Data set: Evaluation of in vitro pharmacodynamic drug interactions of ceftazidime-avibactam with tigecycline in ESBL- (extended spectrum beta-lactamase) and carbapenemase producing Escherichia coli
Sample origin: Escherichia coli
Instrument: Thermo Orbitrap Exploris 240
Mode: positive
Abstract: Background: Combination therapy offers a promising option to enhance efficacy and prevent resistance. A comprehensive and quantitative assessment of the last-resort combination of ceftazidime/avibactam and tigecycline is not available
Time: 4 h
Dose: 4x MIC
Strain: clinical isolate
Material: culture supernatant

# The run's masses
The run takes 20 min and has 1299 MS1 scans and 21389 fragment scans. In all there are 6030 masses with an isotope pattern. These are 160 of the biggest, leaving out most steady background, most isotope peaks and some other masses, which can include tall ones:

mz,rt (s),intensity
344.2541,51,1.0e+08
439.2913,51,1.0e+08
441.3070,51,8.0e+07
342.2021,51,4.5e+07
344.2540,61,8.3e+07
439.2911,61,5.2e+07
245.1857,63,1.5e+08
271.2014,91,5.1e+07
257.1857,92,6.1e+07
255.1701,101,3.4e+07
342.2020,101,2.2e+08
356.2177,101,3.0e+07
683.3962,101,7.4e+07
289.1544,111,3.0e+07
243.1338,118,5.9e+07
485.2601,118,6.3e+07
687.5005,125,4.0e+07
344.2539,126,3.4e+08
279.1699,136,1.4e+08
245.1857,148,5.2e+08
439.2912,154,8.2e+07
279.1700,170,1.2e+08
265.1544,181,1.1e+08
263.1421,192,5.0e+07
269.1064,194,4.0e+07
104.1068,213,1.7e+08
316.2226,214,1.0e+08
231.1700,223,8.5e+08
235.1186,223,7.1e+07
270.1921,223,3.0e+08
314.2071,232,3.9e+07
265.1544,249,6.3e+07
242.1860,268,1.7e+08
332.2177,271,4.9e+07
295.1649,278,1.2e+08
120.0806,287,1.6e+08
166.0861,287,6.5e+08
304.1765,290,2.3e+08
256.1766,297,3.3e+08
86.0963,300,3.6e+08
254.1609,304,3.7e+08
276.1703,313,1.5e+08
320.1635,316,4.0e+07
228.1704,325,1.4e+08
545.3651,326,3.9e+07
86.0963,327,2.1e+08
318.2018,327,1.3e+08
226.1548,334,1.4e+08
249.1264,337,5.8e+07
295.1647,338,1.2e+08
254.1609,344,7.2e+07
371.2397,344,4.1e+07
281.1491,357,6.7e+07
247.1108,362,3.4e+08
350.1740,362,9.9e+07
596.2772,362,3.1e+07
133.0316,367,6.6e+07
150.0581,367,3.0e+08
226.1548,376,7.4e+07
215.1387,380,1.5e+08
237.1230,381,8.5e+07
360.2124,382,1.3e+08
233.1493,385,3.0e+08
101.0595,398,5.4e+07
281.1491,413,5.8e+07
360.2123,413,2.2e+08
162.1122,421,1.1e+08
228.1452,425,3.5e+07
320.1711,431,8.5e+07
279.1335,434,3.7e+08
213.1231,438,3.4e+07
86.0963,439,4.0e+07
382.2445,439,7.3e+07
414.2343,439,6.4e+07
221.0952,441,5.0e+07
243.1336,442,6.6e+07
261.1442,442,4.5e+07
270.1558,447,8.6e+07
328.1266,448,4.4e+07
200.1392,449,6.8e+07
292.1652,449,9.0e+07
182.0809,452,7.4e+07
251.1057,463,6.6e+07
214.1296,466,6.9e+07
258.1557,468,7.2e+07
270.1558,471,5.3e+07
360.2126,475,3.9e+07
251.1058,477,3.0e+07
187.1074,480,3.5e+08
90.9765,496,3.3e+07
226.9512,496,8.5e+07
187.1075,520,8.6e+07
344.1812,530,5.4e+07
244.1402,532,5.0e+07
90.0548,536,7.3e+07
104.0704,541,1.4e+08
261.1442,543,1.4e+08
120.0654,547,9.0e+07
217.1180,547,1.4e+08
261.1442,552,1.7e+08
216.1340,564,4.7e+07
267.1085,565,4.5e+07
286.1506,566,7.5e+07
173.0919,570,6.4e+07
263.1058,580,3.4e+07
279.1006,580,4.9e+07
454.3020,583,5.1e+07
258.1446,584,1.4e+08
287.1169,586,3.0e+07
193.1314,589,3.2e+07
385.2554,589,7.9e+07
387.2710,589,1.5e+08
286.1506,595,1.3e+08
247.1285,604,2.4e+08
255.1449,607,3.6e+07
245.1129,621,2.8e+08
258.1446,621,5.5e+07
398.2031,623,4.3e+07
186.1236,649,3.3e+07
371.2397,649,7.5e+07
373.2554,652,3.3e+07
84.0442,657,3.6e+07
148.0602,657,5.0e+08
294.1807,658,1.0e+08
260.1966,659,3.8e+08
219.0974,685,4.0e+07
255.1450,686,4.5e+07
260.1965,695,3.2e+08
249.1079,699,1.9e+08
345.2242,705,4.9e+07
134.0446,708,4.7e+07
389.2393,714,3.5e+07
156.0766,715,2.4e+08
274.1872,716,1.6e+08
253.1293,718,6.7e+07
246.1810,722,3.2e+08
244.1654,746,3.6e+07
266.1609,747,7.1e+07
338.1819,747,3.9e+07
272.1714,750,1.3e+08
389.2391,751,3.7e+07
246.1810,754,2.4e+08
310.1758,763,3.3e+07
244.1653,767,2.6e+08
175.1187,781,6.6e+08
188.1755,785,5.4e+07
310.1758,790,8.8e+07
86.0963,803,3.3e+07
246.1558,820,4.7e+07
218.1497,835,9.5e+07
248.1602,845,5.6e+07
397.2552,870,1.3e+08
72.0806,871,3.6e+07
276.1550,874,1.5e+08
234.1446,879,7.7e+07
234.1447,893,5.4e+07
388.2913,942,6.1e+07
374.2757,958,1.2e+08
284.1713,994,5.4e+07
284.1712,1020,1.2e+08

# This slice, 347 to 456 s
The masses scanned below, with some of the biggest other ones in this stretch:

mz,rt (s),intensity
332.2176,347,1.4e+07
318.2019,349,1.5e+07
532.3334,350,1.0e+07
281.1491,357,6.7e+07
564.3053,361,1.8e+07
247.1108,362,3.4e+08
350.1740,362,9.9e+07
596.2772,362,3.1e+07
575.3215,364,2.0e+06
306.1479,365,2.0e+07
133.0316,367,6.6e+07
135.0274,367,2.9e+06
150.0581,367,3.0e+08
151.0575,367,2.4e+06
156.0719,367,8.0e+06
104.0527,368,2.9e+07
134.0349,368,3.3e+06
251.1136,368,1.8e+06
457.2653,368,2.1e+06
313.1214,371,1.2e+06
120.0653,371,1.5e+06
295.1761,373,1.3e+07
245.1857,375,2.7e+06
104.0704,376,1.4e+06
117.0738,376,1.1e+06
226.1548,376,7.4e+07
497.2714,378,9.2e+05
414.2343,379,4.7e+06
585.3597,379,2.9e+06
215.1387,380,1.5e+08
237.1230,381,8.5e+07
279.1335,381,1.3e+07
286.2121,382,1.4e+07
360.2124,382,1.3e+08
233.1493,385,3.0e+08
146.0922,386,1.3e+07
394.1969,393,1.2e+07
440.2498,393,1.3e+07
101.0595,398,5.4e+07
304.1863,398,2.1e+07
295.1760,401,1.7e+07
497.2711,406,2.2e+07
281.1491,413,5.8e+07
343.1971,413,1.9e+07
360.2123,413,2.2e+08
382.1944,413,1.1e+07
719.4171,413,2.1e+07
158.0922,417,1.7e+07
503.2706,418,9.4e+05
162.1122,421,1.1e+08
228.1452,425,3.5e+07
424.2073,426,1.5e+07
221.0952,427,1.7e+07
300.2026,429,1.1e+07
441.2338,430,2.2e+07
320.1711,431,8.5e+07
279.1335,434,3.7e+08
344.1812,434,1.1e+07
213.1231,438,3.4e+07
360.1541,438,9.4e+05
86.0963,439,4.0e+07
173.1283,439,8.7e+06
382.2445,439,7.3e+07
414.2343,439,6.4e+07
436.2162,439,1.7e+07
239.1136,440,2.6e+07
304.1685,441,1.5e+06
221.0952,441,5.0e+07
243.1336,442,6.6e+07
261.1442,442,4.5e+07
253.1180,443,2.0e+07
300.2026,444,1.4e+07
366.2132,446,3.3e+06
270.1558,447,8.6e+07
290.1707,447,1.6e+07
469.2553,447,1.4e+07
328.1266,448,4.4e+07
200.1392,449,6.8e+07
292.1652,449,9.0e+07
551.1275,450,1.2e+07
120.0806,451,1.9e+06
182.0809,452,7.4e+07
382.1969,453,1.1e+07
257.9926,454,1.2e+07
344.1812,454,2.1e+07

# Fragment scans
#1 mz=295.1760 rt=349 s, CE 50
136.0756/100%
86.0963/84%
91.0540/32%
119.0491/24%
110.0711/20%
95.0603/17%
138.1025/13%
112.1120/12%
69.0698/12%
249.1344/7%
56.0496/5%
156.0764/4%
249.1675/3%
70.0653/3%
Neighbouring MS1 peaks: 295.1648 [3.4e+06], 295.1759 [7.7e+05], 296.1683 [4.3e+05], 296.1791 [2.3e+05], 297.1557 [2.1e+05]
Tentative composition C14H23N4O3+. Estimated probability 0.64. The spectrum may be mixed.
Assigned peaks: m/z 56.0496 C3H6N+; m/z 69.0698 C5H9+; m/z 86.0963 C5H12N+; m/z 91.0540 C7H7+; m/z 95.0603 C5H7N2+; m/z 110.0711 C5H8N3+; m/z 112.1120 C7H14N+; m/z 119.0491 C8H7O+; m/z 136.0756 C8H10NO+; m/z 138.1025 C7H12N3+; m/z 249.1344 C12H17N4O2+ loss of C2H6O

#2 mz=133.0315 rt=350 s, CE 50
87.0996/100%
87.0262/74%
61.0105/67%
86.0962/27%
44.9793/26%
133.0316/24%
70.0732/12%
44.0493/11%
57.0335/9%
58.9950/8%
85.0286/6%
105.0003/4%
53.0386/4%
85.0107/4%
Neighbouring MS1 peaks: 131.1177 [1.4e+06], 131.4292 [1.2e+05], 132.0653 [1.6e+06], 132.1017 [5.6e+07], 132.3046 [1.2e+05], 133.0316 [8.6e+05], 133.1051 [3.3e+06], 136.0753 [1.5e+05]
Losses from the precursor: CH2O2 to 87.0262. By mass alone: 85.0286 C4H5O2+, 57.0335 C3H5O+. The spectrum may be mixed.

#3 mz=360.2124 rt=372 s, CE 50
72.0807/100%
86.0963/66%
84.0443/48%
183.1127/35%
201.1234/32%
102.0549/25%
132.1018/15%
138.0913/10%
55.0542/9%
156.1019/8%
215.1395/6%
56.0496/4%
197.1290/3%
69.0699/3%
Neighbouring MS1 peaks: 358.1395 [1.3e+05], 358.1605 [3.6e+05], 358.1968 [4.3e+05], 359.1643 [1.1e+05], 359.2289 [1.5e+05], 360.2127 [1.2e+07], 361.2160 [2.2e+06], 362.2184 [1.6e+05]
Tentatively Glu-Val-Leu, CC(C)CC(NC(=O)C(NC(=O)C(N)CCC(=O)O)C(C)C)C(=O)O or a related isomer (C16H29N3O6, [M+H]+). Estimated probability 0.52. Class: Polypeptides.
Assigned peaks: m/z 55.0542 C4H7+; m/z 72.0807 C4H10N+; m/z 84.0443 C4H6NO+; m/z 86.0963 C5H12N+; m/z 102.0549 C4H8NO2+; m/z 132.1018 C6H14NO2+; m/z 138.0913 C8H12NO+; m/z 156.1019 C8H14NO2+; m/z 183.1127 C9H15N2O2+; m/z 201.1234 C9H17N2O3+; m/z 215.1395 C10H19N2O3+

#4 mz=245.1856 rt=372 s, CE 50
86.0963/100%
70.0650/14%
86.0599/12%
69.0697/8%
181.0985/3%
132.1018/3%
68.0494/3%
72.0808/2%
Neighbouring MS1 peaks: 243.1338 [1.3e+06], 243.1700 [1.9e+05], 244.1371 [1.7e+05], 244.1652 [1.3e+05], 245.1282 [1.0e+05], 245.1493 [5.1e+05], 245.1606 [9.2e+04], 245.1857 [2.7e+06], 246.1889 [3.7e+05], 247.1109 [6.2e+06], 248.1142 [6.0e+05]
Tentatively H-Leu-Ile-OH, CCC(C)C(NC(=O)C(N)CC(C)C)C(=O)O or a related isomer (C12H24N2O3, [M+H]+). Estimated probability 0.56. Class: Carboxylic acids and derivatives.
Assigned peaks: m/z 69.0697 C5H9+; m/z 70.0650 C4H8N+; m/z 86.0599 C4H8NO+; m/z 86.0963 C5H12N+

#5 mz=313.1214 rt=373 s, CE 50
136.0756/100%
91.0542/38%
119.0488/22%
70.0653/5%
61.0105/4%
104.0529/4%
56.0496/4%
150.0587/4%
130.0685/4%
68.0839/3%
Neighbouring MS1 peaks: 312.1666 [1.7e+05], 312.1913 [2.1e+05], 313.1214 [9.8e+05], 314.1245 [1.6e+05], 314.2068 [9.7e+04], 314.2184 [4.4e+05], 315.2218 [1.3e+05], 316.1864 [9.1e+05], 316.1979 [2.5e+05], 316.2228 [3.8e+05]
Likely Tyr-Met, CSCCC(NC(=O)C(N)Cc1ccc(O)cc1)C(=O)O or a close isomer (C14H20N2O4S, [M+H]+). Estimated probability 0.72. Class: Carboxylic acids and derivatives.
Assigned peaks: m/z 61.0105 C2H5S+; m/z 70.0653 C4H8N+; m/z 91.0542 C7H7+; m/z 104.0529 C4H10NS+; m/z 119.0488 C8H7O+; m/z 136.0756 C8H10NO+

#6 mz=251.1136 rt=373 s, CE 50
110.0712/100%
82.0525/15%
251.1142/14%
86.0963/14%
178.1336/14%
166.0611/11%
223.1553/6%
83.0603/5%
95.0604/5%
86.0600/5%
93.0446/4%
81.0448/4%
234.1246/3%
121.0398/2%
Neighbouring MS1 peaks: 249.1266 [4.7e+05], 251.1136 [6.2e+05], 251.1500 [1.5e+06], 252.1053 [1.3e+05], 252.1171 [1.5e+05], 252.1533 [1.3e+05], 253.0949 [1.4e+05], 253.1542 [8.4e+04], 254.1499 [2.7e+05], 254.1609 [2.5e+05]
C11H15N4O3+; most likely C11H14N4O3 as [M+H]+. No structure assigned. Estimated probability 0.87. Class: Carboxylic acids and derivatives. The spectrum may be mixed.
Assigned peaks: m/z 83.0603 C4H7N2+; m/z 86.0600 C4H8NO+; m/z 86.0963 C5H12N+; m/z 93.0446 C5H5N2+; m/z 95.0604 C5H7N2+; m/z 110.0712 C5H8N3+; m/z 166.0611 C7H8N3O2+ loss of C4H7NO; m/z 251.1142 C11H15N4O3+ precursor

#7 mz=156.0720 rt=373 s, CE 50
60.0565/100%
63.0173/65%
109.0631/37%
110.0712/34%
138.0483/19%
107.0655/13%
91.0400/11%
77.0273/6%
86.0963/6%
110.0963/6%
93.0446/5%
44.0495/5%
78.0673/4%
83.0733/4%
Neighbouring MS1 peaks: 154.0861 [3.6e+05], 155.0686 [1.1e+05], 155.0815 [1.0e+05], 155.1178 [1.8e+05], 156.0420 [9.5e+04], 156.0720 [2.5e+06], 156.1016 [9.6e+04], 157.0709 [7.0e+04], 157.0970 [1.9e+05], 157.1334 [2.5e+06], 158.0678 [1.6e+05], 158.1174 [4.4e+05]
By mass alone: 110.0963 C7H12N+.

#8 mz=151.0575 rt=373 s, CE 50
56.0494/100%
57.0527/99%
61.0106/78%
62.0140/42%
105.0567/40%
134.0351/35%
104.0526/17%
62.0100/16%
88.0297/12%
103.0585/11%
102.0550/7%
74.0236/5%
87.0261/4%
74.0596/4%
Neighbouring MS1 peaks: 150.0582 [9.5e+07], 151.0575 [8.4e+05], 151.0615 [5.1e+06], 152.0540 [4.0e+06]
By mass alone: 74.0236 C2H4NO2+, 56.0494 C3H6N+. The spectrum may be mixed.

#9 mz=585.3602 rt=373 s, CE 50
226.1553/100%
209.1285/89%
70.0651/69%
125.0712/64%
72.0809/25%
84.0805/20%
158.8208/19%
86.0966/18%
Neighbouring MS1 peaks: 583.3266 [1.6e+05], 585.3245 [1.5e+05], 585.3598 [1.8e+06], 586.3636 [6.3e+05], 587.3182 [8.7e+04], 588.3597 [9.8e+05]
Ranked ion formulas (unconfirmed): C27H49N6O8+, score 0.48. By mass alone: 125.0712 C6H9N2O+, 86.0966 C5H12N+, 84.0805 C5H10N+, 72.0809 C4H10N+, 70.0651 C4H8N+.

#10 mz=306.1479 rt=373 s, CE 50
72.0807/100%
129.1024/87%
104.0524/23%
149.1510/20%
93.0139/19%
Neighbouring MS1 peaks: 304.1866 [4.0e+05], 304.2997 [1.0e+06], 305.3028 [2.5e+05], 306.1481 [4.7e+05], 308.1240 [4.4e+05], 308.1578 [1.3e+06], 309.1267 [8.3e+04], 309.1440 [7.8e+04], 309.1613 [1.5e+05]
Tentatively Val-Gly-Met, CSCCC(NC(=O)CNC(=O)C(N)C(C)C)C(=O)O or a related isomer (C12H23N3O4S, [M+H]+). Estimated probability 0.51. Class: Carboxylic acids and derivatives.
Assigned peaks: m/z 72.0807 C4H10N+; m/z 104.0524 C4H10NS+; m/z 129.1024 C6H13N2O+

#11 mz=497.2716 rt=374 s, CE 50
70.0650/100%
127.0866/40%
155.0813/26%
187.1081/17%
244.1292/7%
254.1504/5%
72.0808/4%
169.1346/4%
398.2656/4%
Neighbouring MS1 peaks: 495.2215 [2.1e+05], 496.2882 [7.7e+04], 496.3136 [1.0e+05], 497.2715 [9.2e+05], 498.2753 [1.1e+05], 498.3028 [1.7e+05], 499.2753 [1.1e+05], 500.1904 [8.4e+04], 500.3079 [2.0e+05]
Tentatively CC(NC(=O)C1CCCN1C(=O)CNC(=O)C(NC(=O)C1CCCN1C(=O)CN)C(C)C)C(=O)O or a related isomer (C22H36N6O7, [M+H]+). Estimated probability 0.55.
Assigned peaks: m/z 70.0650 C4H8N+; m/z 72.0808 C4H10N+; m/z 127.0866 C6H11N2O+; m/z 155.0813 C7H11N2O2+; m/z 187.1081 C8H15N2O3+; m/z 244.1292 C10H18N3O4+; m/z 254.1504 C12H20N3O3+

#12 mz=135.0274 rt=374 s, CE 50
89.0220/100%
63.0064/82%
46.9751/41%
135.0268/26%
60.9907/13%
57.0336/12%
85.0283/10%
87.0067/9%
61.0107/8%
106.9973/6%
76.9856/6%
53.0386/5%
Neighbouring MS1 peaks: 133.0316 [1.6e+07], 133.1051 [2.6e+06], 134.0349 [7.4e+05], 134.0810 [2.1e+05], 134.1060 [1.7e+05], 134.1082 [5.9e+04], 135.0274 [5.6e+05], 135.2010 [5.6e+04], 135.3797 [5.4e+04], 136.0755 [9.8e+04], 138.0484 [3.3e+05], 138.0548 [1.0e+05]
Losses from the precursor: CH2O2 to 89.0220. By mass alone: 85.0283 C4H5O2+, 57.0336 C3H5O+.

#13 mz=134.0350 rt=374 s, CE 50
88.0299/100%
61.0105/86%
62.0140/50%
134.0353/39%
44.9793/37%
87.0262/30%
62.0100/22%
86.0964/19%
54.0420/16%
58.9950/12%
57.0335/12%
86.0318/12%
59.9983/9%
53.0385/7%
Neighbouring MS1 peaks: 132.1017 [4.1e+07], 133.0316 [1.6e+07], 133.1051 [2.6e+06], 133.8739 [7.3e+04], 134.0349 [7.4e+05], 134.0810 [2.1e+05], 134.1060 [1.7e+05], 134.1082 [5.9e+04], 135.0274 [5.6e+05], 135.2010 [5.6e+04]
Losses from the precursor: CH2O2 to 88.0299, CH4S to 86.0318. By mass alone: 57.0335 C3H5O+, 53.0385 C4H5+.

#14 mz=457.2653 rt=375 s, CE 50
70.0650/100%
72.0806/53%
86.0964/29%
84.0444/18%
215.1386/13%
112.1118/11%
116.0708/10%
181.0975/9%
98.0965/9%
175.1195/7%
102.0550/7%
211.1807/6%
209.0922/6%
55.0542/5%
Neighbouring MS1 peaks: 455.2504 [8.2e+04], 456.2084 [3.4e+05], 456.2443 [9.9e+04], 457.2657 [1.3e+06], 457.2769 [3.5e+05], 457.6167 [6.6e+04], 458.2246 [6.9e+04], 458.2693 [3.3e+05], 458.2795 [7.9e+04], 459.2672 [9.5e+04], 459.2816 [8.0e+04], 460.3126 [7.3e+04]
C21H37N4O7+; most likely C21H36N4O7 as [M+H]+. No structure assigned. Estimated probability 0.89.
Assigned peaks: m/z 55.0542 C4H7+; m/z 70.0650 C4H8N+; m/z 72.0806 C4H10N+; m/z 84.0444 C4H6NO+; m/z 86.0964 C5H12N+; m/z 98.0965 C6H12N+; m/z 102.0550 C4H8NO2+; m/z 112.1118 C7H14N+; m/z 116.0708 C5H10NO2+; m/z 175.1195 C6H15N4O2+; m/z 181.0975 C9H13N2O2+; m/z 209.0922 C10H13N2O3+; m/z 211.1807 C12H23N2O+; m/z 215.1386 C10H19N2O3+

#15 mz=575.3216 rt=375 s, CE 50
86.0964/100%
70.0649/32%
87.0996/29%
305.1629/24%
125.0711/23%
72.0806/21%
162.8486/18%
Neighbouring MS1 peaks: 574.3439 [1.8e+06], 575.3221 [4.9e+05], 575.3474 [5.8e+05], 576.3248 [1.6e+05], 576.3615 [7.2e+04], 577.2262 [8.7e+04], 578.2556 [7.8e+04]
By mass alone: 125.0711 C6H9N2O+, 86.0964 C5H12N+, 72.0806 C4H10N+, 70.0649 C4H8N+. The spectrum may be mixed.

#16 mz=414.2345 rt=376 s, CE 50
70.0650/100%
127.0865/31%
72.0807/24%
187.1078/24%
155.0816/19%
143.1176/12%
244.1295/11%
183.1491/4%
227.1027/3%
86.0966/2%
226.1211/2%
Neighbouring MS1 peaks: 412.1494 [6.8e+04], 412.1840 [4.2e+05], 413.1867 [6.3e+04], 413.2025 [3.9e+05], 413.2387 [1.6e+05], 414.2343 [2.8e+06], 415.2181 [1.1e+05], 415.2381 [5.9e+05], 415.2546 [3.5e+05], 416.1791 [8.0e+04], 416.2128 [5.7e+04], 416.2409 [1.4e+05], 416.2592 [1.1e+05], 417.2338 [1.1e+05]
Tentatively CC(N)C(=O)NC(C(=O)NCC(=O)N1CCCC1C(=O)NC(C)C(=O)O)C(C)C or a related isomer (C18H31N5O6, [M+H]+). Estimated probability 0.51.
Assigned peaks: m/z 70.0650 C4H8N+; m/z 72.0807 C4H10N+; m/z 127.0865 C6H11N2O+; m/z 143.1176 C7H15N2O+; m/z 155.0816 C7H11N2O2+; m/z 183.1491 C10H19N2O+; m/z 187.1078 C8H15N2O3+; m/z 244.1295 C10H18N3O4+
Ranked candidates for C18H31N5O6 [M+H]+: CC(N)C(=O)NC(C(=O)NCC(=O)N1CCCC1C(=O)NC(C)C(=O)O)C(C)C, p=39%; CC(NC(=O)C1CCCN1C(=O)CNC(=O)C(C)NC(=O)C(N)C(C)C)C(=O)O (in silico), p=3%; something else, p=58%

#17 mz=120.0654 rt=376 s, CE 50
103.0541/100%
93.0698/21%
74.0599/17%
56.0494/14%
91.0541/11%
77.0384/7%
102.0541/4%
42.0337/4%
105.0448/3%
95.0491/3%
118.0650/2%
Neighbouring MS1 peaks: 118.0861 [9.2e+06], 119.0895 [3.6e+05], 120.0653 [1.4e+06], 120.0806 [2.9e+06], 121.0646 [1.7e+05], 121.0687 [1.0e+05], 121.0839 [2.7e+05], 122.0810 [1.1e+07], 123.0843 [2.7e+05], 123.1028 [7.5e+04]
Ion formula C4H10NO3+; adduct and structure open. The spectrum may be mixed.

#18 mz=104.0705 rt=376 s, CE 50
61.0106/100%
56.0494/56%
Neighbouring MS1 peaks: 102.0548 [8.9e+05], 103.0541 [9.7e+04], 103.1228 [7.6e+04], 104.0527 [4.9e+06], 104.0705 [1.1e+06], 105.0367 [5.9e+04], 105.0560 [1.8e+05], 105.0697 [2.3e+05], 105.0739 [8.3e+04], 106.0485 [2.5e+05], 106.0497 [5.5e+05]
C4H10NO2+; most likely C4H9NO2 as [M+H]+. No structure assigned. Some main peaks are unassigned, so the spectrum may be mixed. The spectrum may be mixed.

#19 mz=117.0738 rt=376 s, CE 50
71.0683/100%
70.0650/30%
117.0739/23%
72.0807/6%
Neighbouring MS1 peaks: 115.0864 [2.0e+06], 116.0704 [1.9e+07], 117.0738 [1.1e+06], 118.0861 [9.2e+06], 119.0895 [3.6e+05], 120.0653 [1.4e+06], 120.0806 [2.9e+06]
Ion formula C5H10NO2+; adduct and structure open. The selected precursor is its M+1 isotope peak.

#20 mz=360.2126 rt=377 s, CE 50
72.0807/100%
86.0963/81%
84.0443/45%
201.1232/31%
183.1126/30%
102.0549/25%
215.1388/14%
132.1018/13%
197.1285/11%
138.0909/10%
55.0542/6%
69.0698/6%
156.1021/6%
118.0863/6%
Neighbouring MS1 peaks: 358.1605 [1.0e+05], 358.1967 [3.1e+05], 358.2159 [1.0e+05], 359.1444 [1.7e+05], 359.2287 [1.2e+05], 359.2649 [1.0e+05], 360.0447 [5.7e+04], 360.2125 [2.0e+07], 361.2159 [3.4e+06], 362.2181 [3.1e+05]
Tentatively Glu-Val-Leu, CC(C)CC(NC(=O)C(NC(=O)C(N)CCC(=O)O)C(C)C)C(=O)O or a related isomer (C16H29N3O6, [M+H]+). Estimated probability 0.52. Class: Polypeptides.
Assigned peaks: m/z 55.0542 C4H7+; m/z 69.0698 C5H9+; m/z 72.0807 C4H10N+; m/z 84.0443 C4H6NO+; m/z 86.0963 C5H12N+; m/z 102.0549 C4H8NO2+; m/z 118.0863 C5H12NO2+; m/z 132.1018 C6H14NO2+; m/z 138.0909 C8H12NO+; m/z 156.1021 C8H14NO2+; m/z 183.1126 C9H15N2O2+; m/z 197.1285 C10H17N2O2+; m/z 201.1232 C9H17N2O3+; m/z 215.1388 C10H19N2O3+

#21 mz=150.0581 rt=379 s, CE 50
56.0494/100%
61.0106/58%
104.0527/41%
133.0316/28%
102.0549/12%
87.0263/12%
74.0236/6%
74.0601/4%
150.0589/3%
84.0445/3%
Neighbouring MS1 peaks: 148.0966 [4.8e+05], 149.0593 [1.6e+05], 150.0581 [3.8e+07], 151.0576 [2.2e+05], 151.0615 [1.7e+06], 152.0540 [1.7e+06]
Putatively Methionine (C5H11NO2S, [M+H]+): CSCCC(N)C(=O)O. Belongs to Organic acids and derivatives > Carboxylic acids and derivatives.
Assigned peaks: m/z 56.0494 C3H6N+ loss of C2H6O2S; m/z 61.0106 C2H5S+ loss of C3H7NO2; m/z 74.0236 C2H4NO2+ loss of C3H8S; m/z 74.0601 C3H8NO+ loss of C2H4OS; m/z 84.0445 C4H6NO+; m/z 87.0263 C4H7S+ loss of CH5NO2; m/z 102.0549 C4H8NO2+ loss of CH4S; m/z 104.0527 C4H10NS+ loss of CH2O2; m/z 133.0316 C5H9O2S+ loss of NH3; m/z 150.0589 C5H12NO2S+ precursor

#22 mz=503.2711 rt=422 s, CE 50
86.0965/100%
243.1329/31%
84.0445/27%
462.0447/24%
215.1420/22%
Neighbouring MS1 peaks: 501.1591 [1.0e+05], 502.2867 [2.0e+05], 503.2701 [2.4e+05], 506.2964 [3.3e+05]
C22H39N4O9+; most likely C22H38N4O9 as [M+H]+. No structure assigned. Estimated probability 0.72.
Assigned peaks: m/z 84.0445 C4H6NO+; m/z 86.0965 C5H12N+; m/z 215.1420 C15H19O+; m/z 243.1329 C11H19N2O4+
Ranked candidates for C22H38N4O9 [M+H]+: CC(C)CC(N)C(=O)NC(CCC(=O)O)C(=O)NC(CC(C)C)C(=O)NC(CCC(=O)O)C(=O)O (in silico), p=7%; CC(C)CC(N)C(=O)NC(CCC(=O)O)C(=O)NC(CCC(=O)O)C(=O)NC(CC(C)C)C(=O)O, p=7%; something else, p=86%

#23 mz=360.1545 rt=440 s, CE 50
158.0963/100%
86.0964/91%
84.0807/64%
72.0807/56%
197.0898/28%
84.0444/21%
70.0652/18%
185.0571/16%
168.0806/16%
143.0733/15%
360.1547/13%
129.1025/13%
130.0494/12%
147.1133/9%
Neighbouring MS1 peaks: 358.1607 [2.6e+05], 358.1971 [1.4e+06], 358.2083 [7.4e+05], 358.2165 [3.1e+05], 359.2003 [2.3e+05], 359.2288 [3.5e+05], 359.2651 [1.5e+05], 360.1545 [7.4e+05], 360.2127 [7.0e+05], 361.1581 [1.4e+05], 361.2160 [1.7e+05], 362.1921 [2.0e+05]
C18H22N3O5+; most likely C18H21N3O5 as [M+H]+. No structure assigned. Estimated probability 0.94. Class: Carboxylic acids and derivatives.
Assigned peaks: m/z 70.0652 C4H8N+; m/z 72.0807 C4H10N+; m/z 84.0444 C4H6NO+; m/z 84.0807 C5H10N+; m/z 86.0964 C5H12N+; m/z 129.1025 C6H13N2O+; m/z 130.0494 C5H8NO3+; m/z 143.0733 C10H9N+•; m/z 147.1133 C6H15N2O2+; m/z 158.0963 C11H12N+; m/z 168.0806 C12H10N+; m/z 360.1547 C18H22N3O5+ precursor
Ranked candidates for C18H21N3O5 [M+H]+: CC1NC(C(=O)NC(CCC(=O)O)C(=O)O)Cc2c1[nH]c1ccccc21 (in silico), p=15%; something else, p=85%

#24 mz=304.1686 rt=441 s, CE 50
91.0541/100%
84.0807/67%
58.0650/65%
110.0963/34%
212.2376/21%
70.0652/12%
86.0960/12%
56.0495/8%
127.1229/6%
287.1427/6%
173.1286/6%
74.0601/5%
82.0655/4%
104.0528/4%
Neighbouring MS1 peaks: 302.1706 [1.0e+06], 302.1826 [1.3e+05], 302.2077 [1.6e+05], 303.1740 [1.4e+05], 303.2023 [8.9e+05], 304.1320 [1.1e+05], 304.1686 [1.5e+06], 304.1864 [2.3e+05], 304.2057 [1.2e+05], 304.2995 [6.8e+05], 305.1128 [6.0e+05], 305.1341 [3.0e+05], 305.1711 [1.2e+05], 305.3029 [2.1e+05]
C13H26N3O3S+ fits the precursor's mass; [M+H]+ of C13H25N3O3S. Structure not assigned.
Assigned peaks: m/z 56.0495 C3H6N+; m/z 58.0650 C3H8N+; m/z 70.0652 C4H8N+; m/z 74.0601 C3H8NO+; m/z 82.0655 C5H8N+; m/z 84.0807 C5H10N+; m/z 86.0960 C5H12N+; m/z 91.0541 C7H7+; m/z 110.0963 C7H12N+; m/z 127.1229 C7H15N2+; m/z 173.1286 C8H17N2O2+; m/z 287.1427 C13H23N2O3S+ loss of NH3

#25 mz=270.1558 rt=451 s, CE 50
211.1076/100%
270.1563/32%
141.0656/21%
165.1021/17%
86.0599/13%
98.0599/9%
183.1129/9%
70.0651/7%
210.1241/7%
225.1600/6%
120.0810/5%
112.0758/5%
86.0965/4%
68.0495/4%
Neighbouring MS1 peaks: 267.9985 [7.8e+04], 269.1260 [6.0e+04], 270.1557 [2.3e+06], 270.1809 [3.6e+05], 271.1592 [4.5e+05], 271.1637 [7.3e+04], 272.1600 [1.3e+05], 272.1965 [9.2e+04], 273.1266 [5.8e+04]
C11H20N5O3+; most likely C11H19N5O3 as [M+H]+. No structure assigned. Estimated probability 0.96. Class: Carboxylic acids and derivatives.
Assigned peaks: m/z 68.0495 C4H6N+; m/z 70.0651 C4H8N+; m/z 86.0599 C4H8NO+; m/z 86.0965 C5H12N+; m/z 98.0599 C5H8NO+; m/z 112.0758 C6H10NO+; m/z 120.0810 C8H10N+; m/z 141.0656 C6H9N2O2+; m/z 165.1021 C9H13N2O+; m/z 183.1129 C9H15N2O2+ loss of C2H5N3O; m/z 210.1241 C10H16N3O2+ loss of CH4N2O; m/z 211.1076 C10H15N2O3+ loss of CH5N3; m/z 270.1563 C11H20N5O3+ precursor
Ranked candidates for C11H19N5O3 [M+H]+: N=C(N)NCCCC1NC(=O)C2CC(O)CN2C1=O (in silico), p=20%; something else, p=80%

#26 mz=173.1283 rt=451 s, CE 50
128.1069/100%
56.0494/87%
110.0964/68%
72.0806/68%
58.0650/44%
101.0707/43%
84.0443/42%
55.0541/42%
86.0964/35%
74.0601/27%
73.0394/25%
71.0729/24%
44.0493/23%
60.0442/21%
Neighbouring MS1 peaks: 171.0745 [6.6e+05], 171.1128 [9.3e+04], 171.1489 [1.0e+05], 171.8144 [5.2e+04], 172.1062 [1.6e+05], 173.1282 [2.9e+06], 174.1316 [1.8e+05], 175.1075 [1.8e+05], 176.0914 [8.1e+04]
Ion formula C8H17N2O2+; adduct and structure open. Estimated probability 0.99.
Assigned peaks: m/z 44.0493 C2H6N+; m/z 55.0541 C4H7+; m/z 56.0494 C3H6N+; m/z 58.0650 C3H8N+; m/z 60.0442 C2H6NO+; m/z 72.0806 C4H10N+; m/z 73.0394 C2H5N2O+; m/z 74.0601 C3H8NO+ loss of C5H9NO; m/z 84.0443 C4H6NO+ loss of C4H11NO; m/z 86.0964 C5H12N+ loss of C3H5NO2; m/z 101.0707 C4H9N2O+ loss of C4H8O; m/z 110.0964 C7H12N+ loss of CH5NO2; m/z 128.1069 C7H14NO+ loss of CH3NO

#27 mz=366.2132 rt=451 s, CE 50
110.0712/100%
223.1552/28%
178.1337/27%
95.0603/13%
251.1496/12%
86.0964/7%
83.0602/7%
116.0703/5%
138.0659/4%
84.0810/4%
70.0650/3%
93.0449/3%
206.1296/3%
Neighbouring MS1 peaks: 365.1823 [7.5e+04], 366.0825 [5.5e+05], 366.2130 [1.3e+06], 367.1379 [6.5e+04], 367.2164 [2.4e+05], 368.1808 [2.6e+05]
C17H28N5O4+; most likely C17H27N5O4 as [M+H]+. No structure assigned. Estimated probability 0.98. Class: Carboxylic acids and derivatives.
Assigned peaks: m/z 83.0602 C4H7N2+; m/z 86.0964 C5H12N+; m/z 95.0603 C5H7N2+; m/z 110.0712 C5H8N3+; m/z 116.0703 C5H10NO2+; m/z 178.1337 C10H16N3+; m/z 223.1552 C11H19N4O+; m/z 251.1496 C12H19N4O2+
Ranked candidates for C17H27N5O4 [M+H]+: CC(C)CC(NC(=O)C(N)Cc1cnc[nH]1)C(=O)N1CCCC1C(=O)O, p=44%; CCC(C)C(NC(=O)C(N)Cc1cnc[nH]1)C(=O)N1CCCC1C(=O)O, p=16%; something else, p=40%

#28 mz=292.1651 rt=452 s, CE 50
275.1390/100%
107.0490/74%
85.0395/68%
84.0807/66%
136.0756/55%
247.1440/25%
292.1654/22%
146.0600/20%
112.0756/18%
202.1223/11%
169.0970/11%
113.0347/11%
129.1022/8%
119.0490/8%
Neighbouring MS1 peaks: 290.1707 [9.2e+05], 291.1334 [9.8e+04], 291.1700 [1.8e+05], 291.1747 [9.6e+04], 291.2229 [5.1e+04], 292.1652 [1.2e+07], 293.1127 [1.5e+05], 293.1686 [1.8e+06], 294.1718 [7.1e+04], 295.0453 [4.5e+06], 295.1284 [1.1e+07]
Ion formula C15H22N3O3+; adduct and structure open. Estimated probability 0.99. Class: Carboxylic acids and derivatives.
Assigned peaks: m/z 84.0807 C5H10N+; m/z 85.0395 C3H5N2O+; m/z 107.0490 C7H7O+; m/z 112.0756 C6H10NO+; m/z 113.0347 C4H5N2O2+; m/z 119.0490 C8H7O+; m/z 129.1022 C6H13N2O+; m/z 136.0756 C8H10NO+; m/z 146.0600 C9H8NO+; m/z 169.0970 C8H13N2O2+; m/z 202.1223 C13H16NO+ loss of C2H6N2O2; m/z 247.1440 C14H19N2O2+ loss of CH3NO; m/z 275.1390 C15H19N2O3+ loss of NH3; m/z 292.1654 C15H22N3O3+ precursor

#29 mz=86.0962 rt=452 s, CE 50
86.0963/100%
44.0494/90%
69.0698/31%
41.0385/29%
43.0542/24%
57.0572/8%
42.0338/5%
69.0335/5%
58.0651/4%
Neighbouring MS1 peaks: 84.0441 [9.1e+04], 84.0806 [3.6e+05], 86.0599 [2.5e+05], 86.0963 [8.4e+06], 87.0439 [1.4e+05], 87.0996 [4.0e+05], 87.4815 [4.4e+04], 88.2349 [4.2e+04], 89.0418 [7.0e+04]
Ion formula C5H12N+; adduct and structure open. Possibly formed in the source. Estimated probability 1.00.
Assigned peaks: m/z 41.0385 C3H5+ loss of C2H7N; m/z 42.0338 C2H4N+ loss of C3H8; m/z 43.0542 C3H7+ loss of C2H5N; m/z 44.0494 C2H6N+ loss of C3H6; m/z 69.0698 C5H9+ loss of NH3; m/z 86.0963 C5H12N+ precursor

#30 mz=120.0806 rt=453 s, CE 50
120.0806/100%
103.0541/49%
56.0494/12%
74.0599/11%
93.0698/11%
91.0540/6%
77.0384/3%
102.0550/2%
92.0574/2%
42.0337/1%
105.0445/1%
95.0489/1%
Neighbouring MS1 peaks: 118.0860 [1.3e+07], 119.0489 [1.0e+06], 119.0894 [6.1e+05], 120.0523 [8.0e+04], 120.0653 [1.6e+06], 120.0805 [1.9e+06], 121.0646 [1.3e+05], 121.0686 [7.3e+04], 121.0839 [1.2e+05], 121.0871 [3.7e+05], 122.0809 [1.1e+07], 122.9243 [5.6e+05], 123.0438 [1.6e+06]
Ion formula C8H10N+; adduct and structure open. Possibly formed in the source. Estimated probability 1.00.
Assigned peaks: m/z 56.0494 C3H6N+ loss of C5H4; m/z 77.0384 C6H5+ loss of C2H5N; m/z 91.0540 C7H7+ loss of CH3N; m/z 93.0698 C7H9+ loss of HCN; m/z 103.0541 C8H7+ loss of NH3; m/z 120.0806 C8H10N+ precursor

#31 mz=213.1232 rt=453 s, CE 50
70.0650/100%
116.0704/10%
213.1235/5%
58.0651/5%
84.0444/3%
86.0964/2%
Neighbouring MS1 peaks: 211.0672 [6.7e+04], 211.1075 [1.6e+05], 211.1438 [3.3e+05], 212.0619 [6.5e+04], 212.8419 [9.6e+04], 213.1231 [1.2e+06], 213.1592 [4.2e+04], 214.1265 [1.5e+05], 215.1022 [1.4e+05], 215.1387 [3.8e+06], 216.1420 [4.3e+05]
C10H17N2O3+; most likely C10H16N2O3 as [M+H]+. No structure assigned. Estimated probability 0.99. Class: Carboxylic acids and derivatives.
Assigned peaks: m/z 58.0651 C3H8N+; m/z 70.0650 C4H8N+; m/z 116.0704 C5H10NO2+ loss of C5H7NO; m/z 213.1235 C10H17N2O3+ precursor
Ranked candidates for C10H16N2O3 [M+H]+: Pro-Pro, O=C(O)C1CCCN1C(=O)C1CCCN1, p=35%; something else, p=65%

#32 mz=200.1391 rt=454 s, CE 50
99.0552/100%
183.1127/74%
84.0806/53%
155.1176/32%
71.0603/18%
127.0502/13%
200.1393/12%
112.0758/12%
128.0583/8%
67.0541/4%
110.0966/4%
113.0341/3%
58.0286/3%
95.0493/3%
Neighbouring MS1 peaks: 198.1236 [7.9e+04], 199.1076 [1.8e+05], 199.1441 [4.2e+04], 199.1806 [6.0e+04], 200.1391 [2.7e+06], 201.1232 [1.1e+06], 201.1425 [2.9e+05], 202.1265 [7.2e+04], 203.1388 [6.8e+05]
Ion formula C9H18N3O2+; adduct and structure open. Estimated probability 0.99. Class: Carboxylic acids and derivatives.
Assigned peaks: m/z 71.0603 C3H7N2+; m/z 84.0806 C5H10N+; m/z 99.0552 C4H7N2O+; m/z 112.0758 C6H10NO+ loss of C3H8N2O; m/z 127.0502 C5H7N2O2+ loss of C4H11N; m/z 155.1176 C8H15N2O+ loss of CH3NO; m/z 183.1127 C9H15N2O2+ loss of NH3; m/z 200.1393 C9H18N3O2+ precursor
Ranked candidates for C9H17N3O2 [M+H]+: 3-(4-aminobutyl)-6-methylpiperazine-2,5-dione, CC1NC(=O)C(CCCCN)NC1=O, p=27%; something else, p=73%

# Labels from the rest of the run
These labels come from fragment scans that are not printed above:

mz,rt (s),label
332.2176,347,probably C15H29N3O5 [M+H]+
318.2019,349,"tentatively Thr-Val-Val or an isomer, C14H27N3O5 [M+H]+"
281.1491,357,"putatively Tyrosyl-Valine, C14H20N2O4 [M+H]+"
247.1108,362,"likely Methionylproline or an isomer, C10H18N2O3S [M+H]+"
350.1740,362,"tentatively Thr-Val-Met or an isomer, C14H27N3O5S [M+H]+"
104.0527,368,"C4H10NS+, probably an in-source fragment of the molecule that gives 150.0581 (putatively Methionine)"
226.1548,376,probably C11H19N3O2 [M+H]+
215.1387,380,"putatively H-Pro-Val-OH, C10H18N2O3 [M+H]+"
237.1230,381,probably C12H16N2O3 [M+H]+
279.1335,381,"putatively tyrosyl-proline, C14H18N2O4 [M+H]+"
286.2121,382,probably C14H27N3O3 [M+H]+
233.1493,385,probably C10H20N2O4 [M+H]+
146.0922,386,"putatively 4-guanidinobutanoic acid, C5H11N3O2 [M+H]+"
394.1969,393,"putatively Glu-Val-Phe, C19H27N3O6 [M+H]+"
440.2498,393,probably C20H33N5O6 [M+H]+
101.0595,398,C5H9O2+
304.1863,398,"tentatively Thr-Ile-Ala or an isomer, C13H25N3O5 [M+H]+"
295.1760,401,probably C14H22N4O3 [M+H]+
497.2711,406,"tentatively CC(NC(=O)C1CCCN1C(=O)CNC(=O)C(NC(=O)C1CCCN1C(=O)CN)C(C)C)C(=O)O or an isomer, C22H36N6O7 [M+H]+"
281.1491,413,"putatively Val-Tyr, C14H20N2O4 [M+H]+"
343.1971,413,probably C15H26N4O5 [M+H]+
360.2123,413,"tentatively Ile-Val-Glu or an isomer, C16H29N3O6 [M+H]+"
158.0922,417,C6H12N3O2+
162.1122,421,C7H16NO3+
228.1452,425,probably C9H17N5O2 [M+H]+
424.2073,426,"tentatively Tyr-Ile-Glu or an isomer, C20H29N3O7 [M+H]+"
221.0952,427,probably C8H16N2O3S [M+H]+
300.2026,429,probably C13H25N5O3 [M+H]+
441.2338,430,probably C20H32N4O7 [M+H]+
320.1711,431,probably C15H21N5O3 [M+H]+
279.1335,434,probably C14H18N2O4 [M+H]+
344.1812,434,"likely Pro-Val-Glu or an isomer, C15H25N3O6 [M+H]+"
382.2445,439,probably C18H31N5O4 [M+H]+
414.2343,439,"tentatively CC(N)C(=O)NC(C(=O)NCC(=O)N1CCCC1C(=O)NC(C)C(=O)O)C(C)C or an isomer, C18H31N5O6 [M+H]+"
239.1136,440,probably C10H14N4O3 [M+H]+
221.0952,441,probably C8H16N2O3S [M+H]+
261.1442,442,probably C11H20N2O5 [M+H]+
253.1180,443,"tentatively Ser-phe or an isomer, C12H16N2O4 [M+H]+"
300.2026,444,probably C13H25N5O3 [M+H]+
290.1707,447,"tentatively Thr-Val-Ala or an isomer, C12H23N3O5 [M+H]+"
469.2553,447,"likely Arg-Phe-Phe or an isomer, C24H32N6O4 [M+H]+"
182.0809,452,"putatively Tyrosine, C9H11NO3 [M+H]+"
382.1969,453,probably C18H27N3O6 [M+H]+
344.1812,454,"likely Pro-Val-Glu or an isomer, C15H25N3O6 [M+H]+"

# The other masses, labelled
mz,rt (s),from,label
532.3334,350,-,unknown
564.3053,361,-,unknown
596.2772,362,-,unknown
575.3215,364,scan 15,unknown
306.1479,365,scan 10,"tentatively Val-Gly-Met or an isomer, C12H23N3O4S [M+H]+"
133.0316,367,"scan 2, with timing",probably [M+H-NH3]+ of the molecule that gives 150.0581 (putatively Methionine)
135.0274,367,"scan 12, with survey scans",probably an isotope peak of 133.0316
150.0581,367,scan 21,"putatively Methionine, C5H11NO2S [M+H]+"
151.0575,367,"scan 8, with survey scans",probably an isotope peak of 150.0581
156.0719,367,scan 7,unknown
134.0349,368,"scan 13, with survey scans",probably an isotope peak of 133.0316
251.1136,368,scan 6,probably C11H14N4O3 [M+H]+ (the spectrum may be mixed)
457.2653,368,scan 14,probably C21H36N4O7 [M+H]+
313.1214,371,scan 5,"likely Tyr-Met or an isomer, C14H20N2O4S [M+H]+"
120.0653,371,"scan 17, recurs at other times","probably C4H10NO3+ (the spectrum may be mixed) (perhaps background, or a peak's tail)"
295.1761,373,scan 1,tentatively C14H23N4O3+ (the spectrum may be mixed)
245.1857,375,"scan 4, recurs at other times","tentatively H-Leu-Ile-OH or an isomer, C12H24N2O3 [M+H]+ (perhaps background, or a peak's tail)"
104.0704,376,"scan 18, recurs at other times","probably C4H9NO2 [M+H]+ (the spectrum may be mixed) (perhaps background, or a peak's tail)"
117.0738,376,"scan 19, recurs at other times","perhaps an isotope peak of C5H10NO2+ (perhaps background, or a peak's tail)"
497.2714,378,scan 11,"tentatively CC(NC(=O)C1CCCN1C(=O)CNC(=O)C(NC(=O)C1CCCN1C(=O)CN)C(C)C)C(=O)O or an isomer, C22H36N6O7 [M+H]+"
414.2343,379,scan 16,"tentatively CC(N)C(=O)NC(C(=O)NCC(=O)N1CCCC1C(=O)NC(C)C(=O)O)C(C)C or an isomer, C18H31N5O6 [M+H]+"
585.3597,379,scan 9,unknown
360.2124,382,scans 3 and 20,"tentatively Glu-Val-Leu or an isomer, C16H29N3O6 [M+H]+"
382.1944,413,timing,probably [M+Na]+ of the molecule that gives 360.2123 (tentatively Ile-Val-Glu or an isomer)
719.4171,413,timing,probably [2M+H]+ of the molecule that gives 360.2123 (tentatively Ile-Val-Glu or an isomer)
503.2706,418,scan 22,probably C22H38N4O9 [M+H]+
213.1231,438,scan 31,probably C10H16N2O3 [M+H]+
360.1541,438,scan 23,probably C18H21N3O5 [M+H]+
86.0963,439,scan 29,C5H12N+
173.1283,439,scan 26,C8H17N2O2+
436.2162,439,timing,probably [M+Na]+ of the molecule that gives 414.2343 (C18H31N5O6)
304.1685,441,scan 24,probably C13H25N3O3S [M+H]+
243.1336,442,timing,probably [M+H-H2O]+ of the molecule that gives 261.1442 (C11H20N2O5)
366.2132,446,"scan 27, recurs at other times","probably C17H27N5O4 [M+H]+ (perhaps background, or a peak's tail)"
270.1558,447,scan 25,probably C11H19N5O3 [M+H]+
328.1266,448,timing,probably [M+K]+ of the molecule that gives 290.1707 (tentatively Thr-Val-Ala or an isomer)
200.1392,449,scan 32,C9H18N3O2+
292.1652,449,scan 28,C15H22N3O3+
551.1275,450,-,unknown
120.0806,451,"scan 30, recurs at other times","C8H10N+ (perhaps background, or a peak's tail)"
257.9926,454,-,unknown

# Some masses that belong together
- At 367 s, 3 masses probably come from one molecule, putatively Methionine (C5H11NO2S): 150.0581 [M+H]+, 133.0316 [M+H-NH3]+ and 104.0527 fragment.
- At 413 s, 3 masses probably come from one molecule, tentatively Ile-Val-Glu or an isomer (C16H29N3O6): 360.2123 [M+H]+, 382.1944 [M+Na]+ and 719.4171 [2M+H]+.
- At 439 s, 2 masses probably come from one molecule, tentatively CC(N)C(=O)NC(C(=O)NCC(=O)N1CCCC1C(=O)NC(C)C(=O)O)C(C)C or an isomer (C18H31N5O6): 414.2343 [M+H]+ and 436.2162 [M+Na]+.
- At 442 s, 2 masses probably come from one molecule, C11H20N2O5: 261.1442 [M+H]+ and 243.1336 [M+H-H2O]+.
- At 447 s, 2 masses probably come from one molecule, tentatively Thr-Val-Ala or an isomer (C12H23N3O5): 290.1707 [M+H]+ and 328.1266 [M+K]+.